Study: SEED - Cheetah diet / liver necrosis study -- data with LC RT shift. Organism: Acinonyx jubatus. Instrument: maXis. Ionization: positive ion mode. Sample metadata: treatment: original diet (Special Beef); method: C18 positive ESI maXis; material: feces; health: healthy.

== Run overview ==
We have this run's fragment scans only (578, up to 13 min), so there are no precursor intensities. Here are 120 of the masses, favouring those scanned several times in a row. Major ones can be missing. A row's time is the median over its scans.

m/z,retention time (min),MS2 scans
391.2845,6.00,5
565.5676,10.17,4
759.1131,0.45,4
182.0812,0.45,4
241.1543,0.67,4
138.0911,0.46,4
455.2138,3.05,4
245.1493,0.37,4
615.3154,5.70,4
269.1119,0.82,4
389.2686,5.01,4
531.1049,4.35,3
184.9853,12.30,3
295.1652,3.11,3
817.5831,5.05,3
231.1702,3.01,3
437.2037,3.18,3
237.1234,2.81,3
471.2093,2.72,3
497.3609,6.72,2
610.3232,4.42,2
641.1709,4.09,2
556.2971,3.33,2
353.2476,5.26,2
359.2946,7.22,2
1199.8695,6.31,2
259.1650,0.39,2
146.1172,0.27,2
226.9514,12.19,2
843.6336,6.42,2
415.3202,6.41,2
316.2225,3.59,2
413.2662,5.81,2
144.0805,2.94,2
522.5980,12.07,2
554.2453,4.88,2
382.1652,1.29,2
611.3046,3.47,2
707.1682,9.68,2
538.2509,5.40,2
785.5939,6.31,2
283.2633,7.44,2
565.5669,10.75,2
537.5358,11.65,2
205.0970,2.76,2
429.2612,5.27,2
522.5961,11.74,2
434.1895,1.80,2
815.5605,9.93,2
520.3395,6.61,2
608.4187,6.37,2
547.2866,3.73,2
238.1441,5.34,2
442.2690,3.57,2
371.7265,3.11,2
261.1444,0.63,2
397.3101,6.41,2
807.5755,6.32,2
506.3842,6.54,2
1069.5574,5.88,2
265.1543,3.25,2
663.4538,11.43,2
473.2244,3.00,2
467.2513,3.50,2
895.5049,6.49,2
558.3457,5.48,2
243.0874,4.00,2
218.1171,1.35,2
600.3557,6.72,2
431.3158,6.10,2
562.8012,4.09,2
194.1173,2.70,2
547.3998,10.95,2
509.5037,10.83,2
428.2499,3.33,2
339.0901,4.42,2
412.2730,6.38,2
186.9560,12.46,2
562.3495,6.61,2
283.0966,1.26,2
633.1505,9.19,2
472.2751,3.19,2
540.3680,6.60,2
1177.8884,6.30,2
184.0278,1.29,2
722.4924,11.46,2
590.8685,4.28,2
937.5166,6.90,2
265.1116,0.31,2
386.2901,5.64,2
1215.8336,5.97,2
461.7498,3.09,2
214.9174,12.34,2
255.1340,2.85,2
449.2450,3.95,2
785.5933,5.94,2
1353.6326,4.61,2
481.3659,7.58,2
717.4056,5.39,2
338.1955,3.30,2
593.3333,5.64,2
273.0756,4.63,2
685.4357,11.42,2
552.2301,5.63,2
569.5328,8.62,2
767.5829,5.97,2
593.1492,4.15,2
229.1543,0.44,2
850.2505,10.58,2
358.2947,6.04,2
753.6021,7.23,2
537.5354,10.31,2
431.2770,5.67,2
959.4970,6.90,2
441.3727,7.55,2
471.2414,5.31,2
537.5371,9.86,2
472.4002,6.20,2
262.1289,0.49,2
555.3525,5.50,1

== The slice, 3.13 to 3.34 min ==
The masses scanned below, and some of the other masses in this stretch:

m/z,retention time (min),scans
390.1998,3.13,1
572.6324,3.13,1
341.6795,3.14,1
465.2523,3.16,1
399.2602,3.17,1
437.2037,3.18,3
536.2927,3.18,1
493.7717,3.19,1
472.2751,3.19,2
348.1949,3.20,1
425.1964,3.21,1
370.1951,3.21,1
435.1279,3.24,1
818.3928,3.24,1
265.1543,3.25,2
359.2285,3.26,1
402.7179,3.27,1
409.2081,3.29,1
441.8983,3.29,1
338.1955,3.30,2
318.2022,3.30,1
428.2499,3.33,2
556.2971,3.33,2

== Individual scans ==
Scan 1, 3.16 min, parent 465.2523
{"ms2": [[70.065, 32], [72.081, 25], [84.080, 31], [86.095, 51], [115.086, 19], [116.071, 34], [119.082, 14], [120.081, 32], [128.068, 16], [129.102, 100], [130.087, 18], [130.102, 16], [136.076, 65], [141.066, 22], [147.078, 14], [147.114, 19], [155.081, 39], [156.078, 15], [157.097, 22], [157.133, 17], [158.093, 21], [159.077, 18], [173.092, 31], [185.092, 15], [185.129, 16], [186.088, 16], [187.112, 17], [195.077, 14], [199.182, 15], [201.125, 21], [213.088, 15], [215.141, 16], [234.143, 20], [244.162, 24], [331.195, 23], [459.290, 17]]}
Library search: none. Formula: undetermined. Low-mass fragments fit 157.133 C8H17N2O+, 157.097 C7H13N2O2+, 155.081 C7H11N2O2+, 141.066 C6H9N2O2+, 136.076 C8H10NO+, 130.087 C6H12NO2+, 129.102 C6H13N2O+, 120.081 C8H10N+, 116.071 C5H10NO2+, 115.086 C5H11N2O+, 84.080 C5H10N+, 72.081 C4H10N+, 70.065 C4H8N+. Often a marker: 136.076 (tyrosine immonium), 120.081 (phenylalanine immonium), 84.080 (lysine or pipecolate immonium); isomers are possible.

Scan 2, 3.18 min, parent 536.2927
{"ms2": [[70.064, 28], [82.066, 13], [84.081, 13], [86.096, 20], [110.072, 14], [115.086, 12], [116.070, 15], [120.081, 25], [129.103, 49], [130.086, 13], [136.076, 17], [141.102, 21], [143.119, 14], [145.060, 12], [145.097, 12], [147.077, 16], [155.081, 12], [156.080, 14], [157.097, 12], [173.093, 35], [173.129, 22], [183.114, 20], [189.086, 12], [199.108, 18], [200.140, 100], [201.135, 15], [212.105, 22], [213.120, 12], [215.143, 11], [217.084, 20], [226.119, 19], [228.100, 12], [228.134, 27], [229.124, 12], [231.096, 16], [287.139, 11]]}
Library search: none. Formula: undetermined. Low-mass fragments fit 173.129 C8H17N2O2+, 156.080 C11H10N+, 145.097 C6H13N2O2+, 145.060 C5H9N2O3+, 129.103 C6H13N2O+, 120.081 C8H10N+, 116.070 C5H10NO2+, 115.086 C5H11N2O+, 86.096 C5H12N+, 84.081 C5H10N+, 70.064 C4H8N+. Often a marker: 120.081 (phenylalanine immonium), 86.096 (leucine or isoleucine immonium), 70.064 (proline immonium); isomers are possible.

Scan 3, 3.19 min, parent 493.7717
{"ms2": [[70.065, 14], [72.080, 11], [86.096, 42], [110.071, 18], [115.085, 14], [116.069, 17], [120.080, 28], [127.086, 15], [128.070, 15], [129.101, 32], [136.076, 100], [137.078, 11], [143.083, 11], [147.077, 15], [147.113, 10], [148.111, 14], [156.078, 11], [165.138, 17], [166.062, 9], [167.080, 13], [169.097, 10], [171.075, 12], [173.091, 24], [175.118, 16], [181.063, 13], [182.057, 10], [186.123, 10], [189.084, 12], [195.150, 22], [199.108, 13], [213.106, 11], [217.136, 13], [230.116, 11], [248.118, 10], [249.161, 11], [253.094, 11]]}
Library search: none. Formula: undetermined. Low-mass fragments fit 173.091 C7H13N2O3+, 169.097 C8H13N2O2+, 165.138 C10H17N2+, 148.111 C10H14N+, 147.113 C6H15N2O2+, 136.076 C8H10NO+, 120.080 C8H10N+, 110.071 C5H8N3+, 86.096 C5H12N+, 72.080 C4H10N+, 70.065 C4H8N+. Often a marker: 136.076 (tyrosine immonium), 120.080 (phenylalanine immonium), 110.071 (histidine immonium); isomers are possible.

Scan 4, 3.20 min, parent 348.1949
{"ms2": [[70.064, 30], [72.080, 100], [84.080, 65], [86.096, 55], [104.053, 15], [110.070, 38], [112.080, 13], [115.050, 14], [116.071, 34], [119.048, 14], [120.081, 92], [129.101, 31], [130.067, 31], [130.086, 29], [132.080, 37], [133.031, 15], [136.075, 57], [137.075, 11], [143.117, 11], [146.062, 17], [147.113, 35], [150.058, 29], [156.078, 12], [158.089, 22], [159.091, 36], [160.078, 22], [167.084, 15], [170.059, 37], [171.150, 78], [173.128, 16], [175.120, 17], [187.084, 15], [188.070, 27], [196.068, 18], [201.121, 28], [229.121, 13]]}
Best ion formula, uncertain: C15H30N3O4S+. Estimated probability 0.56.
Fragment ions:
188.070 C11H10NO2+
173.128 C8H17N2O2+ loss of C7H13NO2S
171.150 C9H19N2O+ loss of C6H11NO3S
167.084 C5H15N2O2S+ loss of C10H15NO2
159.091 C10H11N2+
150.058 C5H12NO2S+ loss of C10H18N2O2
147.113 C6H15N2O2+
146.062 C6H12NOS+
137.075 C4H13N2OS+
136.075 C8H10NO+
133.031 C5H9O2S+
132.080 C9H10N+
130.086 C6H12NO2+
129.101 C6H13N2O+
120.081 C8H10N+
119.048 C8H7O+
116.071 C5H10NO2+
115.050 C4H7N2O2+
104.053 C4H10NS+
86.096 C5H12N+
84.080 C5H10N+
72.080 C4H10N+
70.064 C4H8N+

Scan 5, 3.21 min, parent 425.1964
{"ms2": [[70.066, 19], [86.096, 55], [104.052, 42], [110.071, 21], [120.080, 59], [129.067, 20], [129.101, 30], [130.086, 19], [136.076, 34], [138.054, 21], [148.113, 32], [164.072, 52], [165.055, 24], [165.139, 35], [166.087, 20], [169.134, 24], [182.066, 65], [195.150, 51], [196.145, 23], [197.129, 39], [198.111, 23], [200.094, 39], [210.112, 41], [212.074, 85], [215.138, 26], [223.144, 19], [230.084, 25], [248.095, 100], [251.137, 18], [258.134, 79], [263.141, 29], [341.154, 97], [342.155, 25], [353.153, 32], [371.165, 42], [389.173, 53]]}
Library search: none. Formula: undetermined. Losses from the precursor: 3 H2O to 371.165. Low-mass fragments fit 169.134 C9H17N2O+, 136.076 C8H10NO+, 130.086 C6H12NO2+, 120.080 C8H10N+, 110.071 C5H8N3+, 86.096 C5H12N+. Often a marker: 136.076 (tyrosine immonium), 120.080 (phenylalanine immonium), 110.071 (histidine immonium); isomers are possible.

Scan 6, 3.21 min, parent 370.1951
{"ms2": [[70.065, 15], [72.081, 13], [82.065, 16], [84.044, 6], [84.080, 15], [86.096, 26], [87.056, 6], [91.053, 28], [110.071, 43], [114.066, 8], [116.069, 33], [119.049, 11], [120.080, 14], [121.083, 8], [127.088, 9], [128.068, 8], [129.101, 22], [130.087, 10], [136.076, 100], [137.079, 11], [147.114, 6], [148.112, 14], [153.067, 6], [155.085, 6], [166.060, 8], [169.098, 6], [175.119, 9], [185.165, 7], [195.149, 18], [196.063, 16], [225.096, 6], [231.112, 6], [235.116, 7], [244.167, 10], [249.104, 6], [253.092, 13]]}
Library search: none. Formula: undetermined. Low-mass fragments fit 155.085 C12H11+, 148.112 C10H14N+, 136.076 C8H10NO+, 130.087 C6H12NO2+, 114.066 C4H8N3O+, 110.071 C5H8N3+, 91.053 C7H7+, 86.096 C5H12N+, 84.044 C4H6NO+, 82.065 C5H8N+, 70.065 C4H8N+. Often a marker: 136.076 (tyrosine immonium), 110.071 (histidine immonium), 91.053 (benzyl or tropylium); isomers are possible.

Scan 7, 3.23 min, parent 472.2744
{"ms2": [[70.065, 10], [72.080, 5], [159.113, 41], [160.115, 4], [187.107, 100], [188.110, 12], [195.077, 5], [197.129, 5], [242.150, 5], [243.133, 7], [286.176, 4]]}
Best ion formula, uncertain: C21H38N5O7+. Estimated probability 0.53.
Fragment ions:
286.176 C13H24N3O4+ loss of C8H14N2O3
243.133 C11H19N2O4+
242.150 C11H20N3O3+
197.129 C10H17N2O2+
195.077 C9H11N2O3+
187.107 C8H15N2O3+
159.113 C7H15N2O2+
72.080 C4H10N+
70.065 C4H8N+

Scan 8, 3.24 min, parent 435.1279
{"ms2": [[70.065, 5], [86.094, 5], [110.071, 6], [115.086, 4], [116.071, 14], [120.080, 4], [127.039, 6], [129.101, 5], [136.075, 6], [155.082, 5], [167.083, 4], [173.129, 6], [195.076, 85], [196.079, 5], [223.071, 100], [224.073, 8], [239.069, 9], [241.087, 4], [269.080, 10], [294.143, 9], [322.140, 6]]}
Ion formula C21H23O10+; adduct and structure open. This scan alone may not settle the call. Much of the strong signal is not assigned to this ion.

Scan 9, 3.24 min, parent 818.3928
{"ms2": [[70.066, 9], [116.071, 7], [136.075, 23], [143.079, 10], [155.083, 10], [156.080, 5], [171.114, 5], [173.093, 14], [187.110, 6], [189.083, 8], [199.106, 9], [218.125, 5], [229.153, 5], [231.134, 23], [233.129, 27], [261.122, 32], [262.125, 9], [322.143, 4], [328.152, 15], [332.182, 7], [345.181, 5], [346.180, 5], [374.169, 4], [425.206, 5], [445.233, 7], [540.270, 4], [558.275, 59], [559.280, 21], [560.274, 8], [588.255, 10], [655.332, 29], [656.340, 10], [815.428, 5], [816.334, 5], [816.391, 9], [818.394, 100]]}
Best ion formula, uncertain: C38H56N7O13+. Estimated probability 0.64.
Fragment ions:
656.340 C32H46N7O8+ loss of C6H10O5
588.255 C29H38N3O10+
558.275 C24H40N5O10+
540.270 C29H38N3O7+
425.206 C24H29N2O5+
322.143 C20H20NO3+
261.122 C14H17N2O3+
233.129 C13H17N2O2+
218.125 C7H16N5O3+
199.106 C7H13N5O2+•
173.093 C7H13N2O3+
156.080 C11H10N+
136.075 C8H10NO+
116.071 C5H10NO2+
70.066 C4H8N+

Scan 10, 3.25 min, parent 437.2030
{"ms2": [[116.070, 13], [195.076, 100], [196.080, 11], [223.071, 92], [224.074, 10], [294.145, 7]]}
Best ion formula, uncertain: C20H29N4O7+. Estimated probability 0.58.
Fragment ions:
294.145 C14H20N3O4+ loss of C6H9NO3
223.071 C10H11N2O4+
195.076 C9H11N2O3+
116.070 C5H10NO2+

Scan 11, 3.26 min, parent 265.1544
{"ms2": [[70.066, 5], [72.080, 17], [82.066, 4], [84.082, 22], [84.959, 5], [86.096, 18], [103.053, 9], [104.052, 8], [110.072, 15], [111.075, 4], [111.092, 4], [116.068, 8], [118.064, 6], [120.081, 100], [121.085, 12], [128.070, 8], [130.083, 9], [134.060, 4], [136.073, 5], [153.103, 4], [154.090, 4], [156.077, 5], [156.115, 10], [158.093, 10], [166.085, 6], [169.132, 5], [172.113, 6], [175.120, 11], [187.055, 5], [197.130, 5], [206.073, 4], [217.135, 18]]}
Likely formula C14H20N2O3 ([M+H]+, ion C14H21N2O3+). Estimated probability 0.87. Likely class: Carboxylic acids and derivatives.
Possible structures for C14H20N2O3 [M+H]+ (probability):
Phenylalanylvaline, CC(C)C(NC(=O)C(N)Cc1ccccc1)C(=O)O: 0.16
Valylphenylalanine, CC(C)C(N)C(=O)NC(Cc1ccccc1)C(=O)O: 0.15
none of these: 0.69
Fragment ions:
134.060 C8H8NO+ loss of C6H13NO2
128.070 C6H10NO2+ loss of C8H11NO
120.081 C8H10N+ loss of C6H11NO3
118.064 C8H8N+ loss of C6H13NO3
111.092 C6H11N2+ loss of C8H10O3
103.053 C8H7+ loss of C6H14N2O3
86.096 C5H12N+ loss of C9H9NO3
84.082 C5H10N+ loss of C9H11NO3
72.080 C4H10N+ loss of C10H11NO3

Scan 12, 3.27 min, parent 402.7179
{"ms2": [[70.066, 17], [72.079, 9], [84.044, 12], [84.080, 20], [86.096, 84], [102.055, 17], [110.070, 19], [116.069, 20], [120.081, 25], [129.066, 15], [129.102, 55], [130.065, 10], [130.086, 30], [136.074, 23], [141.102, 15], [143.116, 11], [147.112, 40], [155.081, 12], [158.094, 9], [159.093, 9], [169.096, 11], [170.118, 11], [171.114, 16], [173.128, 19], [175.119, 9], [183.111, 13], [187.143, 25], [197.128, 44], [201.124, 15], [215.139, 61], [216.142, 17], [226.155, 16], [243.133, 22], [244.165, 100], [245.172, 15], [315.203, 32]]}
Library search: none. Formula: undetermined. Low-mass fragments fit 173.128 C8H17N2O2+, 170.118 C9H16NO2+, 147.112 C6H15N2O2+, 141.102 C7H13N2O+, 130.065 C9H8N+, 129.102 C6H13N2O+, 129.066 C5H9N2O2+, 120.081 C8H10N+, 102.055 C4H8NO2+, 86.096 C5H12N+, 84.044 C4H6NO+. Often a marker: 120.081 (phenylalanine immonium), 86.096 (leucine or isoleucine immonium); isomers are possible.

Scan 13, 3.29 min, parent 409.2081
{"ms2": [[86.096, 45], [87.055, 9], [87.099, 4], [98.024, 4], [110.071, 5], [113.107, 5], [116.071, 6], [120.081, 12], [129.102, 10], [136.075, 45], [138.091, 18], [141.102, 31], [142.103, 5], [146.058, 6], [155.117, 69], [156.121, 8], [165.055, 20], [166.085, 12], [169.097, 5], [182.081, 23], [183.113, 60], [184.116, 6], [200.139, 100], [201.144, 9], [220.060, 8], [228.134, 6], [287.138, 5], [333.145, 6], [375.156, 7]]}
[M+H]+ of C19H28N4O6; a weak lead is Asn-Leu-Tyr, CC(C)CC(NC(=O)C(N)CC(N)=O)C(=O)NC(Cc1ccc(O)cc1)C(=O)O or something close to it. Estimated probability 0.52. Likely class: Polypeptides.
Possible structures for C19H28N4O6 [M+H]+ (probability):
Asn-Leu-Tyr, CC(C)CC(NC(=O)C(N)CC(N)=O)C(=O)NC(Cc1ccc(O)cc1)C(=O)O: 0.42
Asn-Ile-Tyr, CCC(C)C(NC(=O)C(N)CC(N)=O)C(=O)NC(Cc1ccc(O)cc1)C(=O)O: 0.10
none of these: 0.48
Fragment ions:
333.145 C17H21N2O5+ loss of C2H8N2O
287.138 C16H19N2O3+ loss of C3H10N2O3
228.134 C10H18N3O3+ loss of C9H11NO3
220.060 C11H10NO4+ loss of C8H19N3O2
200.139 C9H18N3O2+
183.113 C9H15N2O2+
182.081 C9H12NO3+
169.097 C8H13N2O2+
166.085 C9H12NO2+
165.055 C9H9O3+
155.117 C8H15N2O+
141.102 C7H13N2O+
138.091 C8H12NO+
136.075 C8H10NO+
129.102 C6H13N2O+
120.081 C8H10N+
116.071 C5H10NO2+
113.107 C6H13N2+
110.071 C5H8N3+
98.024 C4H4NO2+
87.055 C3H7N2O+
86.096 C5H12N+

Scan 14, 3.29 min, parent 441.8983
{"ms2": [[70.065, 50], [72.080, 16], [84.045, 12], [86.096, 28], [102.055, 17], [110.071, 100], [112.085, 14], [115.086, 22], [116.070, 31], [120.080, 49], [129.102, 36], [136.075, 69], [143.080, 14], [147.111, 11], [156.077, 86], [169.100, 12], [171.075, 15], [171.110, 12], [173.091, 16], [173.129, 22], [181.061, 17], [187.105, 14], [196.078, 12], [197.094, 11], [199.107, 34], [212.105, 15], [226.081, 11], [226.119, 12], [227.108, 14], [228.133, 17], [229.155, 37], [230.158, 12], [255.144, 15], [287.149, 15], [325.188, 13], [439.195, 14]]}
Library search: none. Formula: undetermined. Low-mass fragments fit 169.100 C13H13+, 156.077 C6H10N3O2+, 129.102 C6H13N2O+, 120.080 C8H10N+, 116.070 C5H10NO2+, 115.086 C5H11N2O+, 110.071 C5H8N3+, 102.055 C4H8NO2+, 86.096 C5H12N+, 72.080 C4H10N+, 70.065 C4H8N+. Often a marker: 120.080 (phenylalanine immonium), 110.071 (histidine immonium), 86.096 (leucine or isoleucine immonium); isomers are possible.

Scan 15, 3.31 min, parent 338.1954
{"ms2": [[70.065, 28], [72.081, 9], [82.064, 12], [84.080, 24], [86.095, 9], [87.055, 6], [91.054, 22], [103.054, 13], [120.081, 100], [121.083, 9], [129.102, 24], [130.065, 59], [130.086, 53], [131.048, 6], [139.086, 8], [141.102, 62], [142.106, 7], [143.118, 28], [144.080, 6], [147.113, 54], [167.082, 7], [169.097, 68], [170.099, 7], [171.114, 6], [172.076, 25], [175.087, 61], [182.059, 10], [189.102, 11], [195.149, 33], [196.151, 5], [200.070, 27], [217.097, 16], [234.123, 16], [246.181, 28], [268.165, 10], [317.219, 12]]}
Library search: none. Formula: undetermined. Low-mass fragments fit 144.080 C10H10N+, 143.118 C7H15N2O+, 141.102 C7H13N2O+, 130.065 C9H8N+, 129.102 C6H13N2O+, 120.081 C8H10N+, 103.054 C8H7+, 91.054 C7H7+, 87.055 C3H7N2O+, 84.080 C5H10N+, 72.081 C4H10N+, 70.065 C4H8N+. Often a marker: 130.065 (indole methylene), 120.081 (phenylalanine immonium), 91.054 (benzyl or tropylium); isomers are possible.

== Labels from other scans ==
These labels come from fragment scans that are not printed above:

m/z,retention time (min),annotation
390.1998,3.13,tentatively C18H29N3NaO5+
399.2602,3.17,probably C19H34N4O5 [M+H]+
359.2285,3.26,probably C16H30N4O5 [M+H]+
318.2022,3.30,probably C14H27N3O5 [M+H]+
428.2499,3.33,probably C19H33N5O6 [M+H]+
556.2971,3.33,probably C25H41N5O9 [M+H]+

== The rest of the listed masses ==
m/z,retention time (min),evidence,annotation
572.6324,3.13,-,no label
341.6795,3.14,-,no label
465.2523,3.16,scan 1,no label
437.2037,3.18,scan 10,tentatively C20H29N4O7+
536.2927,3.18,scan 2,no label
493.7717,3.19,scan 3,no label
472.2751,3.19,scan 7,tentatively C21H38N5O7+
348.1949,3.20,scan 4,tentatively C15H30N3O4S+
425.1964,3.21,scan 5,no label
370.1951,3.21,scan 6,no label
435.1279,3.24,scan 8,probably C21H23O10+ (the spectrum may be mixed)
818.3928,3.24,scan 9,tentatively C38H56N7O13+
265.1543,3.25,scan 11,probably C14H20N2O3 [M+H]+
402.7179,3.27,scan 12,no label
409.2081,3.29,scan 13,"tentatively Asn-Leu-Tyr or an isomer, C19H28N4O6 [M+H]+"
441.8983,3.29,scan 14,no label
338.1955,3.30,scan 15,no label